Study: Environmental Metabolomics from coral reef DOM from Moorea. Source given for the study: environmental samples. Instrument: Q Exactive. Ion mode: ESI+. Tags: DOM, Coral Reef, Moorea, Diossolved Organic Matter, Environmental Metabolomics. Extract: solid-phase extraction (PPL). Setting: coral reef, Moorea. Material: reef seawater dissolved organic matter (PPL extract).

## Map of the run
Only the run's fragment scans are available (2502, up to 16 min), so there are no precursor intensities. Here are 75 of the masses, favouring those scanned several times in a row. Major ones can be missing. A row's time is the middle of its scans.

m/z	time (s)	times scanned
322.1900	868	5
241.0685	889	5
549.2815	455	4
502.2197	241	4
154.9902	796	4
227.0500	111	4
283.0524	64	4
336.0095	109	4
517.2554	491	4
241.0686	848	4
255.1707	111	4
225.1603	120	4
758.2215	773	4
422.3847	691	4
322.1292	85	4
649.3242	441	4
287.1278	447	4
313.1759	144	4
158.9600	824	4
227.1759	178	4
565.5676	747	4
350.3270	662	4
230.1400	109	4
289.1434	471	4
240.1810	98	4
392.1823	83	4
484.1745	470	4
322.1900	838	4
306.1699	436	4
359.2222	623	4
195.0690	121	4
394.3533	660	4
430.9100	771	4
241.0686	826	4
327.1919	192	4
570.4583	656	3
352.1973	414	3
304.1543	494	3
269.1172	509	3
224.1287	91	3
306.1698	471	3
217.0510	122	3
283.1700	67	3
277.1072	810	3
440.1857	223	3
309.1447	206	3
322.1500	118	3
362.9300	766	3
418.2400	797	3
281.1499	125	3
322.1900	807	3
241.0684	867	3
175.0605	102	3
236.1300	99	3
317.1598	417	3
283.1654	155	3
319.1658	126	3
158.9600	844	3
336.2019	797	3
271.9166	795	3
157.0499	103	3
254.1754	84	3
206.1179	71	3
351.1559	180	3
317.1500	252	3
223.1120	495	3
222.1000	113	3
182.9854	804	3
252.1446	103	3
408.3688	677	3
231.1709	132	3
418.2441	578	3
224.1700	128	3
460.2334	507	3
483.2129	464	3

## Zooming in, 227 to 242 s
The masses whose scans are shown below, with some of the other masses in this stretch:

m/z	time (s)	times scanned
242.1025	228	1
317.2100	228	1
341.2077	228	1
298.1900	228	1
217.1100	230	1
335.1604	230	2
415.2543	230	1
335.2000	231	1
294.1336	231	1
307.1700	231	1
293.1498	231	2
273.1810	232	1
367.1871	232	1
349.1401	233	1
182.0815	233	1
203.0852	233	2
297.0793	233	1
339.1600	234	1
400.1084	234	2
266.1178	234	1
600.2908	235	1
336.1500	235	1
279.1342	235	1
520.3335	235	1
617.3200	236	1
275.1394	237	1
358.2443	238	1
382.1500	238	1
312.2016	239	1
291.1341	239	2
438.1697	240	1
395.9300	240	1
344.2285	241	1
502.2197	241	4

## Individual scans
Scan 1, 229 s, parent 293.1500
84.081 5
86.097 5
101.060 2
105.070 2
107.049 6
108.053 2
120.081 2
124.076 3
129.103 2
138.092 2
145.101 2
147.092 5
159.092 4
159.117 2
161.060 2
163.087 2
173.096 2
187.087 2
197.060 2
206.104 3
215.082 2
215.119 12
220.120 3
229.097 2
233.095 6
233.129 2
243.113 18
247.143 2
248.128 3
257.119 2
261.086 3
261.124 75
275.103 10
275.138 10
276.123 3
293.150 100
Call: Ion C15H21N2O4+, likely [M+H]+ of C15H20N2O4; structure open.
Peak formulas, by exact mass: 84.081 = C5H10N+ | 86.097 = C5H12N+ | 107.049 = C7H7O+ | 147.092 = C9H11N2+ | 159.092 = C10H11N2+ | 243.113 = C14H15N2O2+ | 261.124 = C14H17N2O3+ (loss of CH4O) | 276.123 = C15H18NO4+ (loss of NH3) | 293.150 = C15H21N2O4+ precursor

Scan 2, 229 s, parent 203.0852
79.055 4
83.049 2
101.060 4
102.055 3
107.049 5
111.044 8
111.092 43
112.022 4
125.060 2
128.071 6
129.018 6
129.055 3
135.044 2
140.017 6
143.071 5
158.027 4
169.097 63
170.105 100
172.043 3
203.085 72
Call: Tentative composition C8H15N2O2S+.
Peak formulas, by exact mass: 79.055 = C6H7+ | 107.049 = C7H7O+ | 111.044 = C6H7O2+ (loss of C2H8N2S) | 111.092 = C6H11N2+ (loss of C2H4O2S) | 128.071 = C6H10NO2+ (loss of C2H5NS) | 140.017 = C6H6NOS+ | 169.097 = C8H13N2O2+ (loss of H2S) | 203.085 = C8H15N2O2S+ precursor

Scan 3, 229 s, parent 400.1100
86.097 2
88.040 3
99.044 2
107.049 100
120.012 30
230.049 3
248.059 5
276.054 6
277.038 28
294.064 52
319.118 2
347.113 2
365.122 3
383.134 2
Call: Ranked ion formulas (unconfirmed): C14H26NO8S2+ 0.67; C17H23ClN3O4S+ 0.15. Under C14H26NO8S2+: assigned ions: 294.064 C10H16NO7S+, 277.038 C10H13O7S+, 276.054 C10H14NO6S+, 248.059 C9H14NO5S+, 107.049 C7H7O+. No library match.

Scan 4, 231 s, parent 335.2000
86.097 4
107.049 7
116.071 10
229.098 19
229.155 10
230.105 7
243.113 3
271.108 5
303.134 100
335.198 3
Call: Fragments with one fitting formula: 116.071 C5H10NO2+, 107.049 C7H7O+. No confident formula. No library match.

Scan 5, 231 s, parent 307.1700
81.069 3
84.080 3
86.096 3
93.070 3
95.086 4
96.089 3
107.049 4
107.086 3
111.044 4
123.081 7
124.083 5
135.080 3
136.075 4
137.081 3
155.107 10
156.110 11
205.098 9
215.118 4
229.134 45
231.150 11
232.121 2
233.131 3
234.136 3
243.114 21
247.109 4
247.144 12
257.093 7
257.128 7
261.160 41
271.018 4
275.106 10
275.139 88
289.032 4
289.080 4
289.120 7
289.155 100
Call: Likely calcium adduct ion: CaC15H27N2O2+.

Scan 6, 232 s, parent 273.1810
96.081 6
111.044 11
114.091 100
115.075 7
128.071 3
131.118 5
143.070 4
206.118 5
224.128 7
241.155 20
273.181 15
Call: Ion C13H25N2O4+, likely [M+H]+ of C13H24N2O4; structure open. Likely class: Fatty Acyls.
Peak formulas, by exact mass: 96.081 = C6H10N+ | 111.044 = C6H7O2+ | 114.091 = C6H12NO+ | 115.075 = C6H11O2+ | 131.118 = C6H15N2O+ | 143.070 = C7H11O3+ | 206.118 = C12H16NO2+ | 224.128 = C12H18NO3+ | 241.155 = C12H21N2O3+ (loss of CH4O) | 273.181 = C13H25N2O4+ precursor
Ranked candidates for C13H24N2O4 [M+H]+: NC(=O)CCCCCNC(=O)CCCCCC(=O)O (in silico) (7%) | COC(=O)CCCCC(=O)NCCCCCC(N)=O (in silico) (5%) | something else (88%)

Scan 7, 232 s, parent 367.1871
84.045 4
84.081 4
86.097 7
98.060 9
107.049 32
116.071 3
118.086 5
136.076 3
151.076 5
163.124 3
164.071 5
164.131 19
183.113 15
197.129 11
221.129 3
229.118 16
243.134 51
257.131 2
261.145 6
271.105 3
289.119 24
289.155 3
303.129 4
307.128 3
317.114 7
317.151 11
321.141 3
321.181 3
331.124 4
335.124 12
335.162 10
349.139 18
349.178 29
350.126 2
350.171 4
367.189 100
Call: Tentative composition C18H27N2O6+.
Peak formulas, by exact mass: 84.045 = C4H6NO+ | 84.081 = C5H10N+ | 86.097 = C5H12N+ | 98.060 = C5H8NO+ | 107.049 = C7H7O+ | 116.071 = C5H10NO2+ | 118.086 = C5H12NO2+ | 136.076 = C8H10NO+ | 151.076 = C9H11O2+ | 163.124 = C10H15N2+ | 164.071 = C9H10NO2+ | 164.131 = C10H16N2+• | 183.113 = C9H15N2O2+ | 197.129 = C10H17N2O2+ | 221.129 = C12H17N2O2+ | 229.118 = C10H17N2O4+ | 243.134 = C11H19N2O4+ | 261.145 = C11H21N2O5+ | 289.119 = C15H17N2O4+ | 289.155 = C16H21N2O3+ (loss of C2H6O3) | 307.128 = C15H19N2O5+ (loss of C3H8O) | 317.151 = C17H21N2O4+ | 321.181 = C17H25N2O4+ (loss of CH2O2) | 335.162 = C17H23N2O5+ (loss of CH4O) | 367.189 = C18H27N2O6+ precursor

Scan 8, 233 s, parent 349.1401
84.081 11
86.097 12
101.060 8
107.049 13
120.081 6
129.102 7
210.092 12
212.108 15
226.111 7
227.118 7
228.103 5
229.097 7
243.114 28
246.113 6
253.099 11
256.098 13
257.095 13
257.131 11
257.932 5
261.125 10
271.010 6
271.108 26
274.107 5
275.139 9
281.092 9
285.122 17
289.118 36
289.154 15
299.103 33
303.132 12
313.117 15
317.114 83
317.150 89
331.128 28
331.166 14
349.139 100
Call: Ion C17H21N2O6+, likely [M+H]+ of C17H20N2O6; structure open.
Peak formulas, by exact mass: 84.081 = C5H10N+ | 86.097 = C5H12N+ | 101.060 = C5H9O2+ | 107.049 = C7H7O+ | 120.081 = C8H10N+ | 129.102 = C6H13N2O+ | 210.092 = C14H12NO+ | 212.108 = C14H14NO+ | 227.118 = C14H15N2O+ | 228.103 = C14H14NO2+ | 229.097 = C13H13N2O2+ | 246.113 = C14H16NO3+ | 261.125 = C14H17N2O3+ (loss of C3H4O3) | 271.108 = C15H15N2O3+ (loss of C2H6O3) | 274.107 = C15H16NO4+ (loss of C2H5NO2) | 275.139 = C15H19N2O3+ (loss of C2H2O3) | 281.092 = C16H13N2O3+ | 285.122 = C13H19NO6+• | 289.118 = C15H17N2O4+ (loss of C2H4O2) | 299.103 = C16H15N2O4+ | 317.114 = C16H17N2O5+ (loss of CH4O) | 349.139 = C17H21N2O6+ precursor

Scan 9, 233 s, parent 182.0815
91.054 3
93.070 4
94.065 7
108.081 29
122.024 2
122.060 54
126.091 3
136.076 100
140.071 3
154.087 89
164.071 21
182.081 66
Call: The ion is C9H12NO3+.
Peak formulas, by exact mass: 94.065 = C6H8N+ (loss of C3H4O3) | 108.081 = C7H10N+ (loss of C2H2O3) | 122.060 = C7H8NO+ (loss of C2H4O2) | 136.076 = C8H10NO+ (loss of CH2O2) | 154.087 = C8H12NO2+ (loss of CO) | 164.071 = C9H10NO2+ (loss of H2O) | 182.081 = C9H12NO3+ precursor

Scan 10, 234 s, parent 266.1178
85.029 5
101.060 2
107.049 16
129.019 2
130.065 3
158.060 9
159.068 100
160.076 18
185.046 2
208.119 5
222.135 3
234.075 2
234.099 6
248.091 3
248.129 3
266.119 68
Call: Ion C17H16NO2+, likely [M+H]+ of C17H15NO2; structure open.
Peak formulas, by exact mass: 85.029 = C4H5O2+ | 107.049 = C7H7O+ | 158.060 = C10H8NO+ | 159.068 = C10H9NO+• | 160.076 = C10H10NO+ | 266.119 = C17H16NO2+ precursor

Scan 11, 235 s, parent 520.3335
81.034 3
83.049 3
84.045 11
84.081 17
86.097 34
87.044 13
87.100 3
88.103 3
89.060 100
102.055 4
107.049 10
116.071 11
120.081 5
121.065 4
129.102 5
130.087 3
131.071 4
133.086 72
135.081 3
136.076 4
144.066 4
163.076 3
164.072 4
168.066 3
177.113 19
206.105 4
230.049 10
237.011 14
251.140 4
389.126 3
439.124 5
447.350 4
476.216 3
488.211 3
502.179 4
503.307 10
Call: The ion is C22H50NO12+. Likely class: Organooxygen compounds.
Peak formulas, by exact mass: 87.044 = C4H7O2+ | 89.060 = C4H9O2+ | 107.049 = C7H7O+ | 121.065 = C8H9O+ | 133.086 = C6H13O3+ | 177.113 = C8H17O4+ | 503.307 = C22H47O12+ (loss of NH3)

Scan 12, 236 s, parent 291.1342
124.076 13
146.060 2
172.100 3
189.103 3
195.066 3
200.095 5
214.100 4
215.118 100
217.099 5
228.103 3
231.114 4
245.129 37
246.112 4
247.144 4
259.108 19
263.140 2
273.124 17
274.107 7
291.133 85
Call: The ion is C15H19N2O4+.
Peak formulas, by exact mass: 124.076 = C7H10NO+ | 215.118 = C13H15N2O+ (loss of C2H4O3) | 231.114 = C13H15N2O2+ (loss of C2H4O2) | 245.129 = C14H17N2O2+ (loss of CH2O2) | 259.108 = C14H15N2O3+ (loss of CH4O) | 273.124 = C15H17N2O3+ (loss of H2O) | 291.133 = C15H19N2O4+ precursor

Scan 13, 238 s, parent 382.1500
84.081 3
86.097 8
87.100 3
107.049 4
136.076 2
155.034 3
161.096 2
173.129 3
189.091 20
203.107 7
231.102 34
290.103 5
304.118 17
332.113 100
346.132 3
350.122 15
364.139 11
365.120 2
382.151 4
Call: The ion is C18H24NO8+.
Peak formulas, by exact mass: 86.097 = C5H12N+ | 107.049 = C7H7O+ | 189.091 = C12H13O2+ | 203.107 = C13H15O2+ | 231.102 = C14H15O3+ | 290.103 = C15H16NO5+ (loss of C3H8O3) | 304.118 = C16H18NO5+ (loss of C2H6O3) | 332.113 = C17H18NO6+ | 364.139 = C18H22NO7+ (loss of H2O) | 382.151 = C18H24NO8+ precursor

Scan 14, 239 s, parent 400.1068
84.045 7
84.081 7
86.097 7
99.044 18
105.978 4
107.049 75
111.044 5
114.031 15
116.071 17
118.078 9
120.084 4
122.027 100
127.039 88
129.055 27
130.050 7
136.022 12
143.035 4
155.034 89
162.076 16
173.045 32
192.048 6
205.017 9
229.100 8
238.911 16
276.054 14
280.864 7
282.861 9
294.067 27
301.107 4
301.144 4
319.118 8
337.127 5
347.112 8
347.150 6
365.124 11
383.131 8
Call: Ranked ion formulas (unconfirmed): C17H22NO8S+ 0.74. Under C17H22NO8S+: fragment formulas: 319.118 C17H19O6+, 301.107 C17H17O5+, 276.054 C10H14NO6S+, 205.017 C7H9O5S+, 192.048 C10H10NOS+, 173.045 C7H9O5+, 162.076 C6H12NO4+, 155.034 C7H7O4+, 136.022 C7H6NS+, 130.050 C5H8NO3+, 129.055 C6H9O3+, 127.039 C6H7O3+, 122.027 C3H8NO2S+, 120.084 C5H14NS+, 116.071 C5H10NO2+, 111.044 C6H7O2+, 107.049 C7H7O+, 105.978 CNO5+, 99.044 C5H7O2+, 86.097 C5H12N+, 84.081 C5H10N+, 84.045 C4H6NO+. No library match.

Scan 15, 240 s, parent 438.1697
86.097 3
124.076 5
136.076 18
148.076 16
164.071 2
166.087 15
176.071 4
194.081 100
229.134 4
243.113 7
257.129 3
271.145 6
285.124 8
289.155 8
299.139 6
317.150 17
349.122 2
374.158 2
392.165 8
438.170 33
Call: Ion C20H28N3O6S+, likely [M+H]+ of C20H27N3O6S; structure open.
Peak formulas, by exact mass: 124.076 = C7H10NO+ | 136.076 = C8H10NO+ | 148.076 = C9H10NO+ | 166.087 = C9H12NO2+ | 194.081 = C10H12NO3+ | 243.113 = C14H15N2O2+ | 271.145 = C16H19N2O2+ | 285.124 = C16H17N2O3+ | 289.155 = C16H21N2O3+ | 299.139 = C17H19N2O3+ | 317.150 = C17H21N2O4+ | 392.165 = C19H26N3O4S+ (loss of CH2O2) | 438.170 = C20H28N3O6S+ precursor

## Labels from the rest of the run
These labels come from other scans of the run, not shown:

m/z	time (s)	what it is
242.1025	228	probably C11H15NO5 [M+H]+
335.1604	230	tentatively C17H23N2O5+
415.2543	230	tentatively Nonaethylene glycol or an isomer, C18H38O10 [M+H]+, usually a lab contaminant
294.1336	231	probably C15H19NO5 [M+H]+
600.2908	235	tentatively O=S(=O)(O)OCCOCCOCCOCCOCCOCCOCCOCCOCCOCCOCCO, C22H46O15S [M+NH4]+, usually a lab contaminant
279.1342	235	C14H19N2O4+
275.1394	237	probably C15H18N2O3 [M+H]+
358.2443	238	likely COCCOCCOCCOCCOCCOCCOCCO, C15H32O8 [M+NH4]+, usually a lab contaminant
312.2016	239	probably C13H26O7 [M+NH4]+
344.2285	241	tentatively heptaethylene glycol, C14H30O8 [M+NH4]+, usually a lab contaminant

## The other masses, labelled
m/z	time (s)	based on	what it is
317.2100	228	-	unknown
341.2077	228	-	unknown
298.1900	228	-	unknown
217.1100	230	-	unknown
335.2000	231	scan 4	unknown
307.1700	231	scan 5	probably a calcium adduct ion
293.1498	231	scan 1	probably C15H20N2O4 [M+H]+
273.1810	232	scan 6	probably C13H24N2O4 [M+H]+
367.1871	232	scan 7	tentatively C18H27N2O6+
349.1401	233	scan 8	probably C17H20N2O6 [M+H]+
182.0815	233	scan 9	C9H12NO3+
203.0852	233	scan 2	tentatively C8H15N2O2S+
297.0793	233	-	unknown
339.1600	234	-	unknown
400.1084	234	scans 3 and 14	unknown
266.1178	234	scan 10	probably C17H15NO2 [M+H]+
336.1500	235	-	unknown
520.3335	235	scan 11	C22H50NO12+, in a PEG-type series, so probably a contaminant
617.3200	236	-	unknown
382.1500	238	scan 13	C18H24NO8+
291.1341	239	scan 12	C15H19N2O4+
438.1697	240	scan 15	probably C20H27N3O6S [M+H]+
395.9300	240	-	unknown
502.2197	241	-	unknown